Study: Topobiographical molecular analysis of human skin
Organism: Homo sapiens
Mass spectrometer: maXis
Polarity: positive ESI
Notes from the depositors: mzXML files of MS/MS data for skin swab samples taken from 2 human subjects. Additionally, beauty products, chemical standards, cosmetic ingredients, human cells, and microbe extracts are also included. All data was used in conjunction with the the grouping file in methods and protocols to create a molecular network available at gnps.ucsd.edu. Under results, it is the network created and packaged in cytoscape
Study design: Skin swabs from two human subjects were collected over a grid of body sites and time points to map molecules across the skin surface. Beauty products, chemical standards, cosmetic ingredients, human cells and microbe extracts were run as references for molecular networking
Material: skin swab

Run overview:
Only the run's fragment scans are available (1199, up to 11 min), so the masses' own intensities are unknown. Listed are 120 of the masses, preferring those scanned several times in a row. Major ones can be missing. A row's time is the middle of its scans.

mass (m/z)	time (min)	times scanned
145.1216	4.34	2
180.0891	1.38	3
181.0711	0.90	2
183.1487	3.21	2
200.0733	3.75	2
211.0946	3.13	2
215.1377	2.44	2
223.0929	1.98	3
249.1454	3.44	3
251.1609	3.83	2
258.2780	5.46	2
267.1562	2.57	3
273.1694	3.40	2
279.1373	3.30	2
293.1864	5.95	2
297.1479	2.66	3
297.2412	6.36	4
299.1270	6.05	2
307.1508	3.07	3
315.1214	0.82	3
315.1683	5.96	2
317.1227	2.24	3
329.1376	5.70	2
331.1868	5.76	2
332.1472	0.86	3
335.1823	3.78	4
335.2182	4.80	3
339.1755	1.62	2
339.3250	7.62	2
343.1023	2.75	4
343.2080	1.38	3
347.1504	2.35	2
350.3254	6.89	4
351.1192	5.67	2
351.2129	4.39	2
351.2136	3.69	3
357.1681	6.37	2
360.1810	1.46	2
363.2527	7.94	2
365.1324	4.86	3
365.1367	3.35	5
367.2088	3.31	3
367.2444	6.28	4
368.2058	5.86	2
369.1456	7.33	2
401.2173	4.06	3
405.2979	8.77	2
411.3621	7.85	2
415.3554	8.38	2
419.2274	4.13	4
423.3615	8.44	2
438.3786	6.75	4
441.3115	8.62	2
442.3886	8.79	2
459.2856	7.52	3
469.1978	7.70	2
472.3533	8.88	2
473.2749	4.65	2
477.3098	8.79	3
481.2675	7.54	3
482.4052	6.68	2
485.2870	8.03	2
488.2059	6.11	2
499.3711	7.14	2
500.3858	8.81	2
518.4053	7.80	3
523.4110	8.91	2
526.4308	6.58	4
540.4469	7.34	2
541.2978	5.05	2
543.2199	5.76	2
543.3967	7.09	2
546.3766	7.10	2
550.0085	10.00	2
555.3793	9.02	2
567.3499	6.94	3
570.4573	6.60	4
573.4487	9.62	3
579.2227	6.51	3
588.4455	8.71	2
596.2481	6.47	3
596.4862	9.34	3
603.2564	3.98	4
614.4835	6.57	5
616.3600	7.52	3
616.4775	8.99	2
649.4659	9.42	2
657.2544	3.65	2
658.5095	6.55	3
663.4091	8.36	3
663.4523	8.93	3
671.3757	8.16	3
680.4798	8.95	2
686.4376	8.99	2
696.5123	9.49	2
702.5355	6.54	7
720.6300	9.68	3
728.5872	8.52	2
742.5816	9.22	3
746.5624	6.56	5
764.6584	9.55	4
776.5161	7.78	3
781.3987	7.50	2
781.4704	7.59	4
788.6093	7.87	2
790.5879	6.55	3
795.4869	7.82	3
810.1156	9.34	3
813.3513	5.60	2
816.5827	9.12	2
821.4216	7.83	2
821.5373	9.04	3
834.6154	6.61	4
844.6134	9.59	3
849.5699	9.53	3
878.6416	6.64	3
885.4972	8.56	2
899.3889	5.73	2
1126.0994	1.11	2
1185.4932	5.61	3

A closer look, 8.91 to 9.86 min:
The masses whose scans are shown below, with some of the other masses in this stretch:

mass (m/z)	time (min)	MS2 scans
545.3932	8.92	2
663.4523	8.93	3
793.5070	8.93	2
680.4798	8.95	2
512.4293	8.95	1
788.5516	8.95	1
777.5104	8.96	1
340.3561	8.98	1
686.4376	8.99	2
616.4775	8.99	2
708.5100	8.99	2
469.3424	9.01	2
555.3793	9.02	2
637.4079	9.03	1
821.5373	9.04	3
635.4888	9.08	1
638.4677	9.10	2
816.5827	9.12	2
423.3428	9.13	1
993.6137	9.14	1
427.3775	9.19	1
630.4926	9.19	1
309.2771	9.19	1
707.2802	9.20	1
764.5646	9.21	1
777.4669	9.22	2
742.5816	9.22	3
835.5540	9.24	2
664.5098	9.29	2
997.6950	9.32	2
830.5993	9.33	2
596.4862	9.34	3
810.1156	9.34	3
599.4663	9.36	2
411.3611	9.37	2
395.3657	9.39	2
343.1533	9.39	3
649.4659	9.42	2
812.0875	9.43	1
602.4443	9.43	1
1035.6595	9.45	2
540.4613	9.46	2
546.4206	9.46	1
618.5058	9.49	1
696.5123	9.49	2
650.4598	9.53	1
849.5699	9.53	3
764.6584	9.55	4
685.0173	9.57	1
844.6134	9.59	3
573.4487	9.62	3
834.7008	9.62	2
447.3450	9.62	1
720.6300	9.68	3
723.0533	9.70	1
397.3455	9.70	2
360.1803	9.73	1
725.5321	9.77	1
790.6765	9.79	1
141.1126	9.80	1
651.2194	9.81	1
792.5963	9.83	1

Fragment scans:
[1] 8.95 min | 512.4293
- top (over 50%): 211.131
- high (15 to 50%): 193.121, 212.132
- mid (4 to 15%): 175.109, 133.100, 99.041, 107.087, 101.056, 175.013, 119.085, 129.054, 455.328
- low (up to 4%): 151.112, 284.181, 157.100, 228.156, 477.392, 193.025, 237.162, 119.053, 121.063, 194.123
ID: Tentative composition C30H58NO5+.
Peaks:
m/z 107.087 C8H11+
m/z 119.085 C9H11+
m/z 129.054 C6H9O3+
m/z 133.100 C10H13+
m/z 193.121 C12H17O2+
m/z 211.131 C12H19O3+

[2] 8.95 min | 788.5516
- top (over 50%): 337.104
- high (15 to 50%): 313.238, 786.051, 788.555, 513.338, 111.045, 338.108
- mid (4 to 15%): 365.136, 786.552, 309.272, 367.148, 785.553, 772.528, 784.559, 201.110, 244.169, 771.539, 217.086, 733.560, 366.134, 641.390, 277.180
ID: Ion C42H78NO12+, likely [M+NH4]+ of C42H74O12; structure open. Another ion of the same compound would help confirm this.
Peaks:
m/z 111.045 C6H7O2+
m/z 201.110 C10H17O4+
m/z 217.086 C13H13O3+
m/z 244.169 C16H22NO+
m/z 277.180 C17H25O3+
m/z 313.238 C18H33O4+
m/z 337.104 C20H17O5+
m/z 365.136 C22H21O5+
m/z 513.338 C28H49O8+

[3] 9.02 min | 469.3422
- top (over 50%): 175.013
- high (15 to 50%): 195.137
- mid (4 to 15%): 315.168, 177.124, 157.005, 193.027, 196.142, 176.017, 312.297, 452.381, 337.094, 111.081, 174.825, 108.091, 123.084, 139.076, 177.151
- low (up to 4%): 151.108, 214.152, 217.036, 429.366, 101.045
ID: Ion C27H50O4P+, likely [M+H]+ of C27H49O4P; structure open. A better scan would help confirm this.
Peaks:
m/z 111.081 C7H11O+
m/z 157.005 C6H6O3P+
m/z 175.013 C6H8O4P+
m/z 315.168 C16H28O4P+
Ranked candidates for C27H49O4P [M+H]+:
CC(C)CCCCCCCCOP(=O)(OCCCCCCCC(C)C)Oc1ccccc1 (in silico) (0.09)
CCCCCCCCCCCOP(=O)(OCCCCCCCCCC)Oc1ccccc1 (in silico) (0.04)
other (0.87)

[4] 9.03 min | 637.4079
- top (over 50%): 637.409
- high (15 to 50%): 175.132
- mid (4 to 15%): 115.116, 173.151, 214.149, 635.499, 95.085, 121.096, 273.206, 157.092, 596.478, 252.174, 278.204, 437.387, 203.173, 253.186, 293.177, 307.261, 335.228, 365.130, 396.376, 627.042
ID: Tentative composition C34H62KO8+. Another ion of the same compound would help confirm this.

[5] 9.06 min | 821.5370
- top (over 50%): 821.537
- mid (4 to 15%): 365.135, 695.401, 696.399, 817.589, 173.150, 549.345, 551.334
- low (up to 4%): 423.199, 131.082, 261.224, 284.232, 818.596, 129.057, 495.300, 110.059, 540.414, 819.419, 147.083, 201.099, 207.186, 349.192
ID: Ion C44H78NaO12+, likely [M+Na]+ of C44H78O12; structure open. Another ion of the same compound would help confirm this.
Peaks:
m/z 549.345 C31H49O8+
m/z 695.401 C35H60NaO12+
m/z 821.537 precursor

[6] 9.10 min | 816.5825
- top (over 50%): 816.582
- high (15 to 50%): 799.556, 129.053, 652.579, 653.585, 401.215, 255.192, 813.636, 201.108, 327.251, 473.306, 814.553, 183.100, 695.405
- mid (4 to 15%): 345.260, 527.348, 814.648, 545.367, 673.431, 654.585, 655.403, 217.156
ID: Elutes with scan 5, and the two masses fit one molecule, C44H78O12, as [M+Na]+ there and [M+NH4]+ here. That would make the ion C44H82NO12+.
Peaks:
m/z 129.053 C6H9O3+
m/z 183.100 C10H15O3+
m/z 217.156 C15H21O+
m/z 255.192 C15H27O3+
m/z 327.251 C19H35O4+
m/z 345.260 C19H37O5+
m/z 401.215 C20H33O8+
m/z 473.306 C25H45O8+
m/z 545.367 C29H53O9+
m/z 652.579 C40H78NO5+
m/z 799.556 C44H79O12+ loss of NH3
m/z 816.582 precursor

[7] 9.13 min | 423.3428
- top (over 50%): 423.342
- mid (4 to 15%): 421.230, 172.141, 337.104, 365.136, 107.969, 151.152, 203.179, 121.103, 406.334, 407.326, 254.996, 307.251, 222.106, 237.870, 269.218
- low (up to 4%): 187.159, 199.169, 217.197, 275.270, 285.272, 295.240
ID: Composition C24H48NaO4+; not identified further. Another ion of the same compound would help confirm this.

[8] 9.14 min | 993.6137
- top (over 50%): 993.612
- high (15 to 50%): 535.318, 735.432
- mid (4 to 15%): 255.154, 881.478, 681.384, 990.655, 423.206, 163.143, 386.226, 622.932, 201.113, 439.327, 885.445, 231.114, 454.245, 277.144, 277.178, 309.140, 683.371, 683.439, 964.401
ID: Ion C52H90NaO16+, likely [M+Na]+ of C52H90O16; structure open. A better scan would help confirm this.
Peaks:
m/z 201.113 C10H17O4+
m/z 255.154 C12H24NaO4+
m/z 277.144 C16H21O4+
m/z 683.371 C30H60NaO15+
m/z 881.478 C44H74NaO16+
m/z 993.612 precursor

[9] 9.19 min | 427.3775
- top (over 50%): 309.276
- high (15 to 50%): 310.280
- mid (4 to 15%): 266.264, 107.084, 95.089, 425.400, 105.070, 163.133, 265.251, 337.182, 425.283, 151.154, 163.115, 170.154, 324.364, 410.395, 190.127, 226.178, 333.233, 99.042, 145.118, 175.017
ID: Tentative composition C26H51O4+.
Peaks:
m/z 99.042 C5H7O2+
m/z 105.070 C8H9+
m/z 107.084 C8H11+
m/z 163.133 C8H19O3+
m/z 265.251 C18H33O+
m/z 309.276 C20H37O2+
Ranked candidates for C26H50O4 [M+H]+:
2-(2-butoxyethoxy)ethyl (Z)-octadec-9-enoate, CCCCCCCCC=CCCCCCCCC(=O)OCCOCCOCCCC (0.38)
CCCCCCCCC=CCCCCCCCC(=O)OCCOCC(C)OCCC (in silico) (0.04)
other (0.58)

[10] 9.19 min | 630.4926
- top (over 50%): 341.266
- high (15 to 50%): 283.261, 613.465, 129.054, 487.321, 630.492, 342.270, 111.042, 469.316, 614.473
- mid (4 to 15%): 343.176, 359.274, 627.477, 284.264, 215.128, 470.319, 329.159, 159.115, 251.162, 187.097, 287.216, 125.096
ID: Ion C35H68NO8+, likely [M+NH4]+ of C35H64O8; structure open. A better scan would help confirm this.
Peaks:
m/z 111.042 C6H7O2+
m/z 125.096 C8H13O+
m/z 129.054 C6H9O3+
m/z 159.115 C12H15+
m/z 187.097 C9H15O4+
m/z 215.128 C11H19O4+
m/z 251.162 C15H23O3+
m/z 283.261 C18H35O2+
m/z 329.159 C16H25O7+
m/z 341.266 C20H37O4+
m/z 359.274 C20H39O5+
m/z 487.321 C26H47O8+
m/z 613.465 C35H65O8+ loss of NH3
m/z 630.492 precursor

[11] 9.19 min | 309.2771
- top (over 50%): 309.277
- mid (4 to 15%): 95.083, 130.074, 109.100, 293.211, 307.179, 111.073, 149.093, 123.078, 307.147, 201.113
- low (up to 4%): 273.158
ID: Tentative composition C20H37O2+. A better scan would help confirm this.

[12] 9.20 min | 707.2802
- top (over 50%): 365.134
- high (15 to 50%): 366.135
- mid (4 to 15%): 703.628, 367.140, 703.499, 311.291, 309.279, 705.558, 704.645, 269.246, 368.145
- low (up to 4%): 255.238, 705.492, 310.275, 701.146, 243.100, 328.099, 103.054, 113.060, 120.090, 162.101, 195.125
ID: [2M+Na]+ of C20H22O5; a weak lead is Di(propylene glycol) dibenzoate, CC(COCC(C)OC(=O)c1ccccc1)OC(=O)c1ccccc1 or something close to it. Another ion of the same compound would help confirm this.
Peaks:
m/z 269.246 C17H33O2+

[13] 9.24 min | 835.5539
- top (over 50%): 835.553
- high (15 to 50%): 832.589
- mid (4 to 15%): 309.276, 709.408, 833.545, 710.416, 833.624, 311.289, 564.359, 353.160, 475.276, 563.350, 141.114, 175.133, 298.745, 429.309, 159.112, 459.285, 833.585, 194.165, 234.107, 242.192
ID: Ion C45H80NaO12+, likely [M+Na]+ of C45H80O12; structure open. Another ion of the same compound would help confirm this.
Peaks:
m/z 175.133 C9H19O3+
m/z 311.289 C20H39O2+
m/z 353.160 C18H25O7+
m/z 475.276 C20H43O12+
m/z 709.408 C36H62NaO12+
m/z 835.553 precursor

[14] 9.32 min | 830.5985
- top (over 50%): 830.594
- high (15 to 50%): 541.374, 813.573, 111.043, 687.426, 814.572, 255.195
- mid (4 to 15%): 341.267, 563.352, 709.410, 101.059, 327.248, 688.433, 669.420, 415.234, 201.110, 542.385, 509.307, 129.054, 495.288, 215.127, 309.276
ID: Tentative composition C45H84NO12+. A better scan would help confirm this.
Peaks:
m/z 101.059 C5H9O2+
m/z 111.043 C6H7O2+
m/z 129.054 C6H9O3+
m/z 201.110 C10H17O4+
m/z 215.127 C11H19O4+
m/z 255.195 C15H27O3+
m/z 309.276 C20H37O2+
m/z 327.248 C19H35O4+
m/z 341.267 C20H37O4+
m/z 541.374 C30H53O8+
m/z 542.385 C26H56NO10+
m/z 687.426 C36H63O12+
m/z 813.573 C45H81O12+ loss of NH3
m/z 830.594 precursor

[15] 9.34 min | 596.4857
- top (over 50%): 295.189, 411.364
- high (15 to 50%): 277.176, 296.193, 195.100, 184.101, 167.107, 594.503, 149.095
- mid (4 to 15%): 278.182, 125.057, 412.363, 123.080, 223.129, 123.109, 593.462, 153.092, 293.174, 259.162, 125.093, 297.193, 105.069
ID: Tentative composition C35H66NO6+. A better scan would help confirm this.
Peaks:
m/z 105.069 C8H9+
m/z 123.080 C8H11O+
m/z 125.057 C7H9O2+
m/z 149.095 C10H13O+
m/z 167.107 C10H15O2+
m/z 195.100 C11H15O3+
m/z 223.129 C13H19O3+
m/z 277.176 C17H25O3+
m/z 293.174 C17H25O4+
m/z 295.189 C17H27O4+

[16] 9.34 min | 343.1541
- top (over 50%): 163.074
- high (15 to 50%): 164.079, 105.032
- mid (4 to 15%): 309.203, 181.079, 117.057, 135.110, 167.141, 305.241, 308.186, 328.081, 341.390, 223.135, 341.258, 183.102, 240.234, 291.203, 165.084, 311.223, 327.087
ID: [M+H]+ of C20H22O5; a weak lead is Di(propylene glycol) dibenzoate, CC(COCC(C)OC(=O)c1ccccc1)OC(=O)c1ccccc1 or something close to it. A better scan would help confirm this.
Peaks:
m/z 105.032 C7H5O+
m/z 163.074 C10H11O2+
m/z 183.102 C10H15O3+
Ranked candidates for C20H22O5 [M+H]+:
Di(propylene glycol) dibenzoate, CC(COCC(C)OC(=O)c1ccccc1)OC(=O)c1ccccc1 (0.46)
3-(3-benzoyloxypropoxy)propyl benzoate, O=C(OCCCOCCCOC(=O)c1ccccc1)c1ccccc1 (0.10)
2-(2-benzoyloxypropoxy)propyl benzoate, CC(COC(=O)c1ccccc1)OCC(C)OC(=O)c1ccccc1 (0.08)
other (0.36)

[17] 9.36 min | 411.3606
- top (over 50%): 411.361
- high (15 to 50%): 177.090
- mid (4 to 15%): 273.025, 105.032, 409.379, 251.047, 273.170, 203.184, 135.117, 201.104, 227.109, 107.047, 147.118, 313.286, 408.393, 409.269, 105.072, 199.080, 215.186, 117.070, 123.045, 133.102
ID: Tentative composition C29H47O+. Possibly formed in the source.

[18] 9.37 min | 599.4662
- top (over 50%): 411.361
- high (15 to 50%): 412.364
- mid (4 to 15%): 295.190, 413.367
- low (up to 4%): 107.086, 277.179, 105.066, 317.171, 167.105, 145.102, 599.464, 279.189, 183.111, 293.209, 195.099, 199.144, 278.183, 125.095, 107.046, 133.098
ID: Ion C38H63O5+, likely [M+H]+ of C38H62O5; structure open.
Peaks:
m/z 295.190 C17H27O4+
m/z 411.361 C29H47O+
m/z 599.464 precursor
Ranked candidates for C38H62O5 [M+H]+:
CCC(CCC(C)C1CCC2C3C(=O)C=C4CC(OC(=O)CCCCCCCC(=O)O)CCC4(C)C3CCC12C)C(C)C (in silico) (0.15)
other (0.85)

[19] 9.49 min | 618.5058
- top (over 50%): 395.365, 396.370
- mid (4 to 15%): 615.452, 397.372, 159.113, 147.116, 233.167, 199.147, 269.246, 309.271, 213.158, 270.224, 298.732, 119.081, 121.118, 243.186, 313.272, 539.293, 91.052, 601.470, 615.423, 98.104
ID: Tentative composition C38H68NO5+. A better scan would help confirm this.
Peaks:
m/z 147.116 C11H15+
m/z 199.147 C15H19+
m/z 269.246 C17H33O2+
m/z 313.272 C19H37O3+
m/z 395.365 C29H47+

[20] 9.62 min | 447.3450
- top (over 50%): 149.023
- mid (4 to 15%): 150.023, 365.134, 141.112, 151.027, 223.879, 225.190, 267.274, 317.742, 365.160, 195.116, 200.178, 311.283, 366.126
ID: Tentative composition C28H47O4+. A better scan would help confirm this.
Peaks:
m/z 149.023 C8H5O3+
m/z 195.116 C15H15+
Ranked candidates for C28H46O4 [M+H]+:
Didecyl phthalate, CCCCCCCCCCOC(=O)c1ccccc1C(=O)OCCCCCCCCCC (0.24)
bis(2-propylheptyl) benzene-1,2-dicarboxylate, CCCCCC(CCC)COC(=O)c1ccccc1C(=O)OCC(CCC)CCCCC (0.05)
other (0.71)

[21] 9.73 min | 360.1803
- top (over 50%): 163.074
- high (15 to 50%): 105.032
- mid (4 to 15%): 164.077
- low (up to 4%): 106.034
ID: Likely Di(propylene glycol) dibenzoate, CC(COCC(C)OC(=O)c1ccccc1)OC(=O)c1ccccc1 or a close isomer (C20H22O5, [M+NH4]+).
Peaks:
m/z 105.032 C7H5O+
m/z 163.074 C10H11O2+
Ranked candidates for C20H22O5 [M+NH4]+:
Di(propylene glycol) dibenzoate, CC(COCC(C)OC(=O)c1ccccc1)OC(=O)c1ccccc1 (0.34)
2-(2-benzoyloxypropoxy)propyl benzoate, CC(COC(=O)c1ccccc1)OCC(C)OC(=O)c1ccccc1 (0.14)
2-(1-benzoyloxypropan-2-yloxy)propyl benzoate, CC(COC(=O)c1ccccc1)OC(C)COC(=O)c1ccccc1 (0.06)
3-(3-benzoyloxypropoxy)propyl benzoate, O=C(OCCCOCCCOC(=O)c1ccccc1)c1ccccc1 (0.04)
other (0.42)

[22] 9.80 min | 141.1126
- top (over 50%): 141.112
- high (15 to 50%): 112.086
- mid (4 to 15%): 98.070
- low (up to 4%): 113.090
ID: Tentatively Methenamine, C1N2CN3CN1CN(C2)C3 (C6H12N4, [M+H]+). A better scan would help confirm this.
Peaks:
m/z 98.070 C4H8N3+ loss of C2H5N
m/z 112.086 C5H10N3+ loss of CH3N
m/z 141.112 precursor
Ranked candidates for C6H12N4 [M+H]+:
Methenamine, C1N2CN3CN1CN(C2)C3 (0.55)
1,3,5-triazatricyclo[3.3.1.03,7]nonan-7-amine, NC12CN3CN(CN1C3)C2 (0.05)
1,3,5,7-tetrazatricyclo[5.1.1.13,5]decane, C1N2CN1CN1CN(C1)C2 (0.04)
other (0.36)

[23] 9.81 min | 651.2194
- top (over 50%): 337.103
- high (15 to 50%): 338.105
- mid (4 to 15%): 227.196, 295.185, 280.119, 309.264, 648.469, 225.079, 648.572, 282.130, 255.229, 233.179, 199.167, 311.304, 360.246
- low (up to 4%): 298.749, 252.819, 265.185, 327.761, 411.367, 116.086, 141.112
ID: Composition C36H36NaO10+; not identified further. A better scan would help confirm this.
Peaks:
m/z 199.167 C12H23O2+

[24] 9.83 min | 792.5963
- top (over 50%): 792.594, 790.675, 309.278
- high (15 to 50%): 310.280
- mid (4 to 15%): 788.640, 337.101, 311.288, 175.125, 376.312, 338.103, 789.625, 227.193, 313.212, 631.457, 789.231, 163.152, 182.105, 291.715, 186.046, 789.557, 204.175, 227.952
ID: Tentative composition C44H83NNaO9+. Another ion of the same compound would help confirm this.

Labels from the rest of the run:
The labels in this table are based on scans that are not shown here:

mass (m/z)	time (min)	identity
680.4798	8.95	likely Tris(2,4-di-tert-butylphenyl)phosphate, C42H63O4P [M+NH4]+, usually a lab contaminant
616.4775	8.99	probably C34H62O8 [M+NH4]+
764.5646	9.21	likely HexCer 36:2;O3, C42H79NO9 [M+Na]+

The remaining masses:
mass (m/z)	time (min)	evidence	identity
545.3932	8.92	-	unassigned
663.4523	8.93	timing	probably [M+H]+ of the molecule that gives 680.4798 (likely Tris(2,4-di-tert-butylphenyl)phosphate), usually a lab contaminant
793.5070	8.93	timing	probably [M+Na]+ of the molecule that gives 788.5516 (C42H74O12)
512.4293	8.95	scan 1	tentatively C30H58NO5+
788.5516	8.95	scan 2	probably C42H74O12 [M+NH4]+
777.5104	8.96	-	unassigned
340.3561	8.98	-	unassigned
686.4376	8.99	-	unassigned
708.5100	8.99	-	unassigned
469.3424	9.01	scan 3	probably C27H49O4P [M+H]+
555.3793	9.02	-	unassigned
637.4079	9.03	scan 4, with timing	probably [M+K]+ of the molecule that gives 616.4775 (C34H62O8)
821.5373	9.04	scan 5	probably C44H78O12 [M+Na]+
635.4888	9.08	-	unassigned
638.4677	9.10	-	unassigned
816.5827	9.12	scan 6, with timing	probably [M+NH4]+ of the molecule that gives 821.5373 (C44H78O12)
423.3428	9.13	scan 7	probably C24H48NaO4+
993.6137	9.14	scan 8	probably C52H90O16 [M+Na]+
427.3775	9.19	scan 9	tentatively C26H51O4+
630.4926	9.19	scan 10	probably C35H64O8 [M+NH4]+
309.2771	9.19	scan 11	tentatively C20H37O2+
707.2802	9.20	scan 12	tentatively Di(propylene glycol) dibenzoate or an isomer, C20H22O5 [2M+Na]+, usually a lab contaminant
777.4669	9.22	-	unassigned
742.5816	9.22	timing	probably [M+H]+ of the molecule that gives 764.5646 (likely HexCer 36:2;O3)
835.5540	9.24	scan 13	probably C45H80O12 [M+Na]+
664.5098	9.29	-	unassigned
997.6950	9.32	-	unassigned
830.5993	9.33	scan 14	tentatively C45H84NO12+
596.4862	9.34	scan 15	tentatively C35H66NO6+
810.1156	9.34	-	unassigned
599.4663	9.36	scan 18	probably C38H62O5 [M+H]+
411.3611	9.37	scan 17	tentatively C29H47O+
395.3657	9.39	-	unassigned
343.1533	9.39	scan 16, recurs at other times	tentatively Di(propylene glycol) dibenzoate or an isomer, C20H22O5 [M+H]+, usually a lab contaminant (perhaps background, or a peak's tail)
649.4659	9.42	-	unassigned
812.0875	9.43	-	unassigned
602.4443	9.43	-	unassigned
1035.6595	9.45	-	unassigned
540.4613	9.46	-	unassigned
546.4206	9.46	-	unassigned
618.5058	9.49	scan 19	tentatively C38H68NO5+
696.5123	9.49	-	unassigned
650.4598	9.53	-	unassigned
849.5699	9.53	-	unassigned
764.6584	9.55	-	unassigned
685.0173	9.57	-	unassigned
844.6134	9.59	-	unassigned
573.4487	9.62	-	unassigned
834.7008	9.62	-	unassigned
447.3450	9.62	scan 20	tentatively C28H47O4+
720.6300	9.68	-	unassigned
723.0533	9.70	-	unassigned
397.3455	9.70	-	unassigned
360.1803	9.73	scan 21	likely Di(propylene glycol) dibenzoate or an isomer, C20H22O5 [M+NH4]+, usually a lab contaminant
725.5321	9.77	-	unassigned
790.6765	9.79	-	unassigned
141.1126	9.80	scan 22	tentatively Methenamine, C6H12N4 [M+H]+, usually a lab contaminant
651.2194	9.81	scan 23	probably C36H36NaO10+
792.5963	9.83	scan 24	tentatively C44H83NNaO9+

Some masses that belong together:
- At 8.95 min, 2 masses probably come from one molecule, likely Tris(2,4-di-tert-butylphenyl)phosphate (C42H63O4P), usually a lab contaminant: 680.4798 [M+NH4]+ and 663.4523 [M+H]+.
- At 8.95 min, 2 masses probably come from one molecule, C42H74O12: 788.5516 [M+NH4]+ and 793.5070 [M+Na]+.
- At 8.99 min, 2 masses probably come from one molecule, C34H62O8: 616.4775 [M+NH4]+ and 637.4079 [M+K]+.
- At 9.04 min, 2 masses probably come from one molecule, C44H78O12: 821.5373 [M+Na]+ and 816.5827 [M+NH4]+.
- At 9.21 min, 2 masses probably come from one molecule, likely HexCer 36:2;O3 (C42H79NO9): 764.5646 [M+Na]+ and 742.5816 [M+H]+.